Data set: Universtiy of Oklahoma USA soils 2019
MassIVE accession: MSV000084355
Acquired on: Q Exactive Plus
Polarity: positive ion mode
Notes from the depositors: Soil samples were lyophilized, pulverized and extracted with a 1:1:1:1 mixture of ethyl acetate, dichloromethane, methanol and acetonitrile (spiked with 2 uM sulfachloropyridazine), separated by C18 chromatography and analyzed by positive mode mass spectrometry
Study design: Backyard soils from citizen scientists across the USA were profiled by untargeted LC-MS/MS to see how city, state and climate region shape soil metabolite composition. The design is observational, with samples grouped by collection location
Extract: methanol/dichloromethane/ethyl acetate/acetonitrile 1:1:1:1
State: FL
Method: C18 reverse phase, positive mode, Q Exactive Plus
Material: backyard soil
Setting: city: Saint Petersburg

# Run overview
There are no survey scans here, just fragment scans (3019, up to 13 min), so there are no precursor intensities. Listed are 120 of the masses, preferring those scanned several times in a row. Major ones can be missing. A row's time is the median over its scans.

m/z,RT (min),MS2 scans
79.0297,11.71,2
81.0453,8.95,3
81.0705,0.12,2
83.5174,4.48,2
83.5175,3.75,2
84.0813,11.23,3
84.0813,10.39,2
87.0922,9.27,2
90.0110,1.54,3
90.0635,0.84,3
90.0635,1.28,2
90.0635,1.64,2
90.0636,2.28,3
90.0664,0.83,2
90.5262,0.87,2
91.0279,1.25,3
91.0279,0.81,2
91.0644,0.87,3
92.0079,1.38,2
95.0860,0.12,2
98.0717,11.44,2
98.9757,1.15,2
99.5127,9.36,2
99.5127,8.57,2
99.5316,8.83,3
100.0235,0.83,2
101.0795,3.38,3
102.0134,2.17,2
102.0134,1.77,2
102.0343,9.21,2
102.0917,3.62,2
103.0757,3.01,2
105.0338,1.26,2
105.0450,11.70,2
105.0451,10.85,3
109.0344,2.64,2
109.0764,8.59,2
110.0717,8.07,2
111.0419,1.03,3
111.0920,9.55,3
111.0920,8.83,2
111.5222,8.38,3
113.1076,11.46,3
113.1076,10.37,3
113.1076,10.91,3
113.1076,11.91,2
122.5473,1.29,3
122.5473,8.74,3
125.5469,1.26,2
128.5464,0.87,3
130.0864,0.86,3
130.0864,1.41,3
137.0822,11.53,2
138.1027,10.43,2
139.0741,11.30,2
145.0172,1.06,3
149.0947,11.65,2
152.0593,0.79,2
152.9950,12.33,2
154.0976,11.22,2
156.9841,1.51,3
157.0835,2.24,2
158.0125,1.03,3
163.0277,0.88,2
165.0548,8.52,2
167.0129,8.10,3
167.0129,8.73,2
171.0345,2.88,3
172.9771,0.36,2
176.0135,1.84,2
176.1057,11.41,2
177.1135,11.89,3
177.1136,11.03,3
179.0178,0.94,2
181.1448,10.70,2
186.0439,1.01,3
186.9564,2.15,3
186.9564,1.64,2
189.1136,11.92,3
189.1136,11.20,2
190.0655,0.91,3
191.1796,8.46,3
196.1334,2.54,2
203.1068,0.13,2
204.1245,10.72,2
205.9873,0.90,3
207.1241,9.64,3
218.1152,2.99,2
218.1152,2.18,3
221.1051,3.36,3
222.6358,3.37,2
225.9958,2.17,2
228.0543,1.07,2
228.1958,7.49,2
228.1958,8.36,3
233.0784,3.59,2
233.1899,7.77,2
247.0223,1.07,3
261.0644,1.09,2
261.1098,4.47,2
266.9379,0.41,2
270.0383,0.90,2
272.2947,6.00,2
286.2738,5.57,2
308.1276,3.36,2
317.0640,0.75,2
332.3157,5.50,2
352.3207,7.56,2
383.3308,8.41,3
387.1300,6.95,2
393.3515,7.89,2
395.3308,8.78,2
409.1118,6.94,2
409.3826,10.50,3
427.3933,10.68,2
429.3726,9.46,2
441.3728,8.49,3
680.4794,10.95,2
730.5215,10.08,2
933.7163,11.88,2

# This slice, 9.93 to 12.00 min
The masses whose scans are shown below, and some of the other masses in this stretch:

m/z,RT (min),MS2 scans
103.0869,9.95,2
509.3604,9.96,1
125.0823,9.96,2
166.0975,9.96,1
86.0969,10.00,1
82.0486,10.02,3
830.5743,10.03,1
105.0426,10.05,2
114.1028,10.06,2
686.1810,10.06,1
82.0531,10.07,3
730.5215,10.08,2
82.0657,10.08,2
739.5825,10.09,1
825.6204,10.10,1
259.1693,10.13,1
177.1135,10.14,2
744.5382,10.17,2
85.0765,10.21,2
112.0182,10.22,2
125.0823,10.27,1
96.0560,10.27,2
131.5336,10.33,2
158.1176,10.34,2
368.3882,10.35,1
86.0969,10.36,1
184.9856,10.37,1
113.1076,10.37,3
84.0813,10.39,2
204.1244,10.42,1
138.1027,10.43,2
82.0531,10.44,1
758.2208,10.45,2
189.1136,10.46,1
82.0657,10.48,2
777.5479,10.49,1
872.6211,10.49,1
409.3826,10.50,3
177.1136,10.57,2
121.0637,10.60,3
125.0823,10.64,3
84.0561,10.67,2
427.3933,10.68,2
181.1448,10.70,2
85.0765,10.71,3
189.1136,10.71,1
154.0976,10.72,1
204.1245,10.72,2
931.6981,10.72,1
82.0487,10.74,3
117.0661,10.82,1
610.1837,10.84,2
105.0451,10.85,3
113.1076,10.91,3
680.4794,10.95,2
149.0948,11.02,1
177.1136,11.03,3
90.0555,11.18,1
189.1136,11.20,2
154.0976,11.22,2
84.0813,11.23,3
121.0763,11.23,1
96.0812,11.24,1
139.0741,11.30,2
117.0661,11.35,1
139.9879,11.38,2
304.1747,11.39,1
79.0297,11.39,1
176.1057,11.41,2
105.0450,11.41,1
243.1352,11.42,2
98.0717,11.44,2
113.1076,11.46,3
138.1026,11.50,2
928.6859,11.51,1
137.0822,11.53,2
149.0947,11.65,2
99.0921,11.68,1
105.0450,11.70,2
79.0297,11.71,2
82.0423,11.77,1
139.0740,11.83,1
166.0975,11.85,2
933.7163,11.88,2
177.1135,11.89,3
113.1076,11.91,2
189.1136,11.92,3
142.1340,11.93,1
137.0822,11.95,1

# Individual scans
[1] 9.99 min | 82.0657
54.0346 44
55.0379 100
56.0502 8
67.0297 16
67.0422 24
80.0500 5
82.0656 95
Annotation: Likely formula C5H7N ([M+H]+, ion C5H8N+).

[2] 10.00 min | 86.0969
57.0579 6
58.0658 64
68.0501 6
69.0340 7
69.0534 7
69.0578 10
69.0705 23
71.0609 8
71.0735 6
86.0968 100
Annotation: Likely formula C5H11N ([M+H]+, ion C5H12N+). (p = 0.78). Likely class: Organonitrogen compounds.
Chance of each structure for C5H11N [M+H]+:
0.06 pentan-3-imine, CCC(=N)CC
0.04 pentan-2-imine, CCCC(C)=N
0.90 something else
Peak formulas, by exact mass:
86.0968: C5H12N+ precursor
69.0705: C5H9+
58.0658: C3H8N+

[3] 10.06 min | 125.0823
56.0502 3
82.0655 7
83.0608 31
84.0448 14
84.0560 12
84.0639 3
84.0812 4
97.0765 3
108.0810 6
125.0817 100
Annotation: Small ions: 108.0810 C7H10N+, 97.0765 C5H9N2+, 84.0812 C5H10N+, 84.0560 C3H6N3+, 84.0448 C4H6NO+, 83.0608 C4H7N2+, 82.0655 C5H8N+, 56.0502 C3H6N+. Often a marker: 84.0448 (glutamate or glutamine fragment); isomers are possible.

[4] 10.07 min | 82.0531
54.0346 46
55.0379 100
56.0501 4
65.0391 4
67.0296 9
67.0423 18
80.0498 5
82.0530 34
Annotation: Small ions: 67.0296 C3H3N2+, 54.0346 C3H4N+.

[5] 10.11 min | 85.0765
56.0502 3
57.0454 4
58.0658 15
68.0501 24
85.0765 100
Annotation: Likely formula C4H8N2 ([M+H]+, ion C4H9N2+). (p = 0.71).
Chance of each structure for C4H8N2 [M+H]+:
0.11 4-aminobutanenitrile, N#CCCCN
0.04 2-methylpropane-1,3-diimine, CC(C=N)C=N
0.85 something else
Peak formulas, by exact mass:
85.0765: C4H9N2+ precursor
68.0501: C4H6N+
58.0658: C3H8N+
57.0454: C2H5N2+
56.0502: C3H6N+

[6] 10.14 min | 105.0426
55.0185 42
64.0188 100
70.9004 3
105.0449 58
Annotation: Best ion formula, uncertain: C6H5N2+. (p = 0.81).
Peak formulas, by exact mass:
105.0449: C6H5N2+ precursor
64.0188: C4H2N+

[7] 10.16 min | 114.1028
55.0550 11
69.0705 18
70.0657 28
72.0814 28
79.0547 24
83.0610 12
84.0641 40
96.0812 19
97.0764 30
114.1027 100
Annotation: Composition C5H12N3+; not identified further. (p = 0.99).
Peak formulas, by exact mass:
114.1027: C5H12N3+ precursor
97.0764: C5H9N2+
83.0610: C4H7N2+
72.0814: C4H10N+
70.0657: C4H8N+
55.0550: C4H7+

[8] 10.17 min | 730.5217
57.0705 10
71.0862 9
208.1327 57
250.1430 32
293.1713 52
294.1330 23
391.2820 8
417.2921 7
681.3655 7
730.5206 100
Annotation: Small ions: 71.0862 C5H11+, 57.0705 C4H9+.

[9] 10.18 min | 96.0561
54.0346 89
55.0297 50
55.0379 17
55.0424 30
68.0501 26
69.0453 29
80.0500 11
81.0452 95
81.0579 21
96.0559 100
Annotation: Best ion formula, uncertain: C4H6N3+. (p = 0.70).
Chance of each structure for C4H5N3 [M+H]+:
0.14 2-aminopyrimidine, Nc1ncccn1
0.86 something else
Peak formulas, by exact mass:
96.0559: C4H6N3+ precursor
69.0453: C3H5N2+
55.0297: C2H3N2+
54.0346: C3H4N+

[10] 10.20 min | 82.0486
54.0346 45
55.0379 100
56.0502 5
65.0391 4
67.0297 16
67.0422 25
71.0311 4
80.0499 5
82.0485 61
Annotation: Precursor loses HCN to 55.0379.

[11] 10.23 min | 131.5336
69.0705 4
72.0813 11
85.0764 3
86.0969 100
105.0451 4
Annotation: Unassigned.

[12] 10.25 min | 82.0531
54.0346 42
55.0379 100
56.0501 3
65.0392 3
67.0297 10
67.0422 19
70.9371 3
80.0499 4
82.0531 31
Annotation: Small ions: 67.0297 C3H3N2+, 54.0346 C3H4N+.

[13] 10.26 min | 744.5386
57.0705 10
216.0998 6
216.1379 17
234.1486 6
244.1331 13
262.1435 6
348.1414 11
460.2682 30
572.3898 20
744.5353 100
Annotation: Small ions: 57.0705 C4H9+.

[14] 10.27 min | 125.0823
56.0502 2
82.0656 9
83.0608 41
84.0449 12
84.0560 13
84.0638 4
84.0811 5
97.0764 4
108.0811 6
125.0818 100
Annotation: Small ions: 108.0811 C7H10N+, 97.0764 C5H9N2+, 84.0811 C5H10N+, 84.0560 C3H6N3+, 84.0449 C4H6NO+, 83.0608 C4H7N2+, 82.0656 C5H8N+, 56.0502 C3H6N+. Often a marker: 84.0449 (glutamate or glutamine fragment); isomers are possible.

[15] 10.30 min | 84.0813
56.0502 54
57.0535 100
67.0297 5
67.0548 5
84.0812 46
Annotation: Likely formula C5H9N ([M+H]+, ion C5H10N+).

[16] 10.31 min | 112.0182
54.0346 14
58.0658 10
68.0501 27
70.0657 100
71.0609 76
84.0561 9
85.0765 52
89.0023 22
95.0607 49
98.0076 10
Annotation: No annotation.

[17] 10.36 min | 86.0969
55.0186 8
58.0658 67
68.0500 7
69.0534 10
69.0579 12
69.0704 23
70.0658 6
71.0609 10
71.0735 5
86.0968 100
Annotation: Likely formula C5H11N ([M+H]+, ion C5H12N+). (p = 0.78).
Chance of each structure for C5H11N [M+H]+:
0.06 pentan-3-imine, CCC(=N)CC
0.04 pentan-2-imine, CCCC(C)=N
0.90 something else
Peak formulas, by exact mass:
86.0968: C5H12N+ precursor
70.0658: C4H8N+
69.0704: C5H9+
58.0658: C3H8N+

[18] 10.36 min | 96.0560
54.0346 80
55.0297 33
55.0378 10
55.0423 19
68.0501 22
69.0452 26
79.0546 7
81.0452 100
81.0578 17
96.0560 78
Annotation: Best ion formula, uncertain: C4H6N3+. (p = 0.70).
Chance of each structure for C4H5N3 [M+H]+:
0.14 2-aminopyrimidine, Nc1ncccn1
0.86 something else
Peak formulas, by exact mass:
96.0560: C4H6N3+ precursor
69.0452: C3H5N2+
55.0297: C2H3N2+
54.0346: C3H4N+

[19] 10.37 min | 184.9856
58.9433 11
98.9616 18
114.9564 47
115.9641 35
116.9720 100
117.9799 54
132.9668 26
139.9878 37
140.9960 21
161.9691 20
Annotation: Likely inorganic or metal-containing ion. (p = 0.80)

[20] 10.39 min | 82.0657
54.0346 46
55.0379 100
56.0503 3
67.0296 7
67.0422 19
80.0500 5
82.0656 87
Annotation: Likely formula C5H7N ([M+H]+, ion C5H8N+).

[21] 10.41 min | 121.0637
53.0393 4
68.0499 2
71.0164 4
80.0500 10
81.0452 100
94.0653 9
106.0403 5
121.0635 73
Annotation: Small ions: 106.0403 C5H4N3+, 81.0452 C4H5N2+, 80.0500 C5H6N+.

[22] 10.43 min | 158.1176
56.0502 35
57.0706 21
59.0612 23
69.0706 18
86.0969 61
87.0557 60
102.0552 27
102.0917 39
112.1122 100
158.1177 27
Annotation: Likely formula C8H15NO2 ([M+H]+, ion C8H16NO2+). (p = 0.86).
Chance of each structure for C8H15NO2 [M+H]+:
0.13 2-(ethenylamino)-4-methylpentanoic acid, C=CNC(CC(C)C)C(=O)O
0.04 2-methyl-4-(2-methylpropyl)-1,3-oxazolidin-5-one, CC(C)CC1NC(C)OC1=O
0.83 something else
Peak formulas, by exact mass:
158.1177: C8H16NO2+ precursor
112.1122: C7H14N+
102.0917: C5H12NO+
102.0552: C4H8NO2+
86.0969: C5H12N+
69.0706: C5H9+
57.0706: C4H9+
56.0502: C3H6N+

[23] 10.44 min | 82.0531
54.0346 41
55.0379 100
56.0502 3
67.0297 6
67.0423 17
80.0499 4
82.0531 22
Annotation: Small ions: 67.0297 C3H3N2+, 54.0346 C3H4N+.

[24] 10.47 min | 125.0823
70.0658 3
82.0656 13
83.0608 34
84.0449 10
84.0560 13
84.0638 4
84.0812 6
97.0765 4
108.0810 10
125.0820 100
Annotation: Candidate ion formulas, none certain: C5H9N4+, score 0.61. Top candidate: [M+H]+ of C5H8N4. If C5H9N4+: peaks explained: 84.0560 C3H6N3+, 83.0608 C4H7N2+, 70.0658 C4H8N+.

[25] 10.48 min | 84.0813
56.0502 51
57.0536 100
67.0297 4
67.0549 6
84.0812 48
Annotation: Likely formula C5H9N ([M+H]+, ion C5H10N+).

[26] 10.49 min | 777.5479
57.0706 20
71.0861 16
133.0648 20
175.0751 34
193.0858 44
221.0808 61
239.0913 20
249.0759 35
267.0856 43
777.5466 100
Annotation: Small ions: 71.0861 C5H11+, 57.0706 C4H9+.

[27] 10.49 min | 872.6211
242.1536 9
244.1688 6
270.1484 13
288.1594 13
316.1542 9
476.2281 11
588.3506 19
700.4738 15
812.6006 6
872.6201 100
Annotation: Precursor loses C2H4O2 to 812.6006.

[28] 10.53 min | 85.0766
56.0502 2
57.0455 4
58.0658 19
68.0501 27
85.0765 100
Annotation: Likely formula C4H8N2 ([M+H]+, ion C4H9N2+). (p = 0.71).
Chance of each structure for C4H8N2 [M+H]+:
0.11 4-aminobutanenitrile, N#CCCCN
0.04 2-methylpropane-1,3-diimine, CC(C=N)C=N
0.85 something else
Peak formulas, by exact mass:
85.0765: C4H9N2+ precursor
68.0501: C4H6N+
58.0658: C3H8N+
57.0455: C2H5N2+
56.0502: C3H6N+

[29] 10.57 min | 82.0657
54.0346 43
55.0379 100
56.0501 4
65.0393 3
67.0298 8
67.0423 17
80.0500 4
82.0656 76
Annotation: Likely formula C5H7N ([M+H]+, ion C5H8N+).

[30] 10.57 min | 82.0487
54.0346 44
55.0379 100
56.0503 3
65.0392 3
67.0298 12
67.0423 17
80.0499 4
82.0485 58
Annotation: Precursor loses HCN to 55.0379.

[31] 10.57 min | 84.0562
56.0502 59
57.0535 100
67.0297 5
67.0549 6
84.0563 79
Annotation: Small ions: 67.0549 C5H7+, 56.0502 C3H6N+.

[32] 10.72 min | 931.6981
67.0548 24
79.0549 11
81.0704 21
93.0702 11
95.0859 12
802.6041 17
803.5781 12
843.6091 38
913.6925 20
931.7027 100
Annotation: Small ions: 95.0859 C7H11+, 93.0702 C7H9+, 81.0704 C6H9+, 79.0549 C6H7+, 67.0548 C5H7+.

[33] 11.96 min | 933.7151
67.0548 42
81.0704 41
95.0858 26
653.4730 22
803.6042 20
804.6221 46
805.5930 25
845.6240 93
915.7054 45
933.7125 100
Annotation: Best ion formula, uncertain: C57H98NaO8+. (p = 0.65).
Peak formulas, by exact mass:
933.7125: C57H98NaO8+ precursor
915.7054: C57H96NaO7+
804.6221: C50H85NaO6+•
95.0858: C7H11+
81.0704: C6H9+
67.0548: C5H7+

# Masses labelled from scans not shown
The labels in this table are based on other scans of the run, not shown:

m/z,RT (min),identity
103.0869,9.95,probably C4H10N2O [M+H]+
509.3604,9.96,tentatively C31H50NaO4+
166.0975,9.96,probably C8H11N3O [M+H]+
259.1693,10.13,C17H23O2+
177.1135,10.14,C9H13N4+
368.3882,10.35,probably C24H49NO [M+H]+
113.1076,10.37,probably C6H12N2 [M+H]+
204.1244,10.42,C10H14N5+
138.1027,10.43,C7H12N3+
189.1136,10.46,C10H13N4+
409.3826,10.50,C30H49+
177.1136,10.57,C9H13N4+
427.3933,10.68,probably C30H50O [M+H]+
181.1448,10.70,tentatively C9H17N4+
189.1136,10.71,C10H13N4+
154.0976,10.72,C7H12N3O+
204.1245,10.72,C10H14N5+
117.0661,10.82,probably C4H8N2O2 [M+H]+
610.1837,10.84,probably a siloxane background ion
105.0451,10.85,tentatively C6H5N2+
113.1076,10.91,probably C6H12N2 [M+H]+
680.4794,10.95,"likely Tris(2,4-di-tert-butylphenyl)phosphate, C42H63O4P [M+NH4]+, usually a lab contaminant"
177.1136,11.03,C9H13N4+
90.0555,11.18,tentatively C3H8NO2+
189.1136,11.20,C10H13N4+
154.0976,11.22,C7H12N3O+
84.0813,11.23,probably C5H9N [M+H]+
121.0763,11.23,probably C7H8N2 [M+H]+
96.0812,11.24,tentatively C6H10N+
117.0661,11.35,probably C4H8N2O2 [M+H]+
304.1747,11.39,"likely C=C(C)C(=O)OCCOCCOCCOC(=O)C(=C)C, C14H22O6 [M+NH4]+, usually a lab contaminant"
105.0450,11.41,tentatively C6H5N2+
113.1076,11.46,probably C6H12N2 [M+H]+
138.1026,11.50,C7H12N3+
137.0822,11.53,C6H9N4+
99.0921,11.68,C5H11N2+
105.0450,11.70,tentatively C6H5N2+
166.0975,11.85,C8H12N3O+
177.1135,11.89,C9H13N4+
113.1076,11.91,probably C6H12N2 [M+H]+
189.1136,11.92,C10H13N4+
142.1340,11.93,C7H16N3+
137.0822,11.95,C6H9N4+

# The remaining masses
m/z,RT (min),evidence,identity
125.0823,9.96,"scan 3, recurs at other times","unlabelled (perhaps background, or a peak's tail)"
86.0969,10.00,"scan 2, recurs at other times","probably C5H11N [M+H]+ (perhaps background, or a peak's tail)"
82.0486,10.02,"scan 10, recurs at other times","unlabelled (perhaps background, or a peak's tail)"
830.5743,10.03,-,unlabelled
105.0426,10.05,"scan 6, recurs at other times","tentatively C6H5N2+ (perhaps background, or a peak's tail)"
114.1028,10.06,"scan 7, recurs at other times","C5H12N3+ (perhaps background, or a peak's tail)"
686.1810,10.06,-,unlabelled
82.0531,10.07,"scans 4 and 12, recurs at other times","unlabelled (perhaps background, or a peak's tail)"
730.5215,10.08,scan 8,unlabelled
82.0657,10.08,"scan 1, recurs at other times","probably C5H7N [M+H]+ (perhaps background, or a peak's tail)"
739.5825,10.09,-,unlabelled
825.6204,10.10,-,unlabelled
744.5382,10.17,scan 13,unlabelled
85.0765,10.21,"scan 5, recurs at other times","probably C4H8N2 [M+H]+ (perhaps background, or a peak's tail)"
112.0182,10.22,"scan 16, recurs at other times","unlabelled (perhaps background, or a peak's tail)"
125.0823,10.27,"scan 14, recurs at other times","unlabelled (perhaps background, or a peak's tail)"
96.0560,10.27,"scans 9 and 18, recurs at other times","tentatively C4H6N3+ (perhaps background, or a peak's tail)"
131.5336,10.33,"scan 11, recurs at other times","unlabelled (perhaps background, or a peak's tail)"
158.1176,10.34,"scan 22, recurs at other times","probably C8H15NO2 [M+H]+ (perhaps background, or a peak's tail)"
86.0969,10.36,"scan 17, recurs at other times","probably C5H11N [M+H]+ (perhaps background, or a peak's tail)"
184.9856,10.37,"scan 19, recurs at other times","probably an inorganic or metal-containing ion (perhaps background, or a peak's tail)"
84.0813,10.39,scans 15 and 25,probably C5H9N [M+H]+
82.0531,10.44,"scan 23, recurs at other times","unlabelled (perhaps background, or a peak's tail)"
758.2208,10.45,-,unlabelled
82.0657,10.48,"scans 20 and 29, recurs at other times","probably C5H7N [M+H]+ (perhaps background, or a peak's tail)"
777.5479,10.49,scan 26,unlabelled
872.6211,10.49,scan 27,unlabelled
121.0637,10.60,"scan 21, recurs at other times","unlabelled (perhaps background, or a peak's tail)"
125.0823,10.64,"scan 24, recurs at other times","unlabelled (perhaps background, or a peak's tail)"
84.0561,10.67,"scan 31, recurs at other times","unlabelled (perhaps background, or a peak's tail)"
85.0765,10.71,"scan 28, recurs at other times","probably C4H8N2 [M+H]+ (perhaps background, or a peak's tail)"
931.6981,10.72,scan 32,unlabelled
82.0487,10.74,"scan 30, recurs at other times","unlabelled (perhaps background, or a peak's tail)"
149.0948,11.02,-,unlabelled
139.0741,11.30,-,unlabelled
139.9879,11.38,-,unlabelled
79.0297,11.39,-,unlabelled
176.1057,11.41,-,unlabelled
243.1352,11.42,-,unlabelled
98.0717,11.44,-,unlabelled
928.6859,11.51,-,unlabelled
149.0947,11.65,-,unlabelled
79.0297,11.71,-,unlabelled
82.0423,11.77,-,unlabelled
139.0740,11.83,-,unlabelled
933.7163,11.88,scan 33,tentatively C57H98NaO8+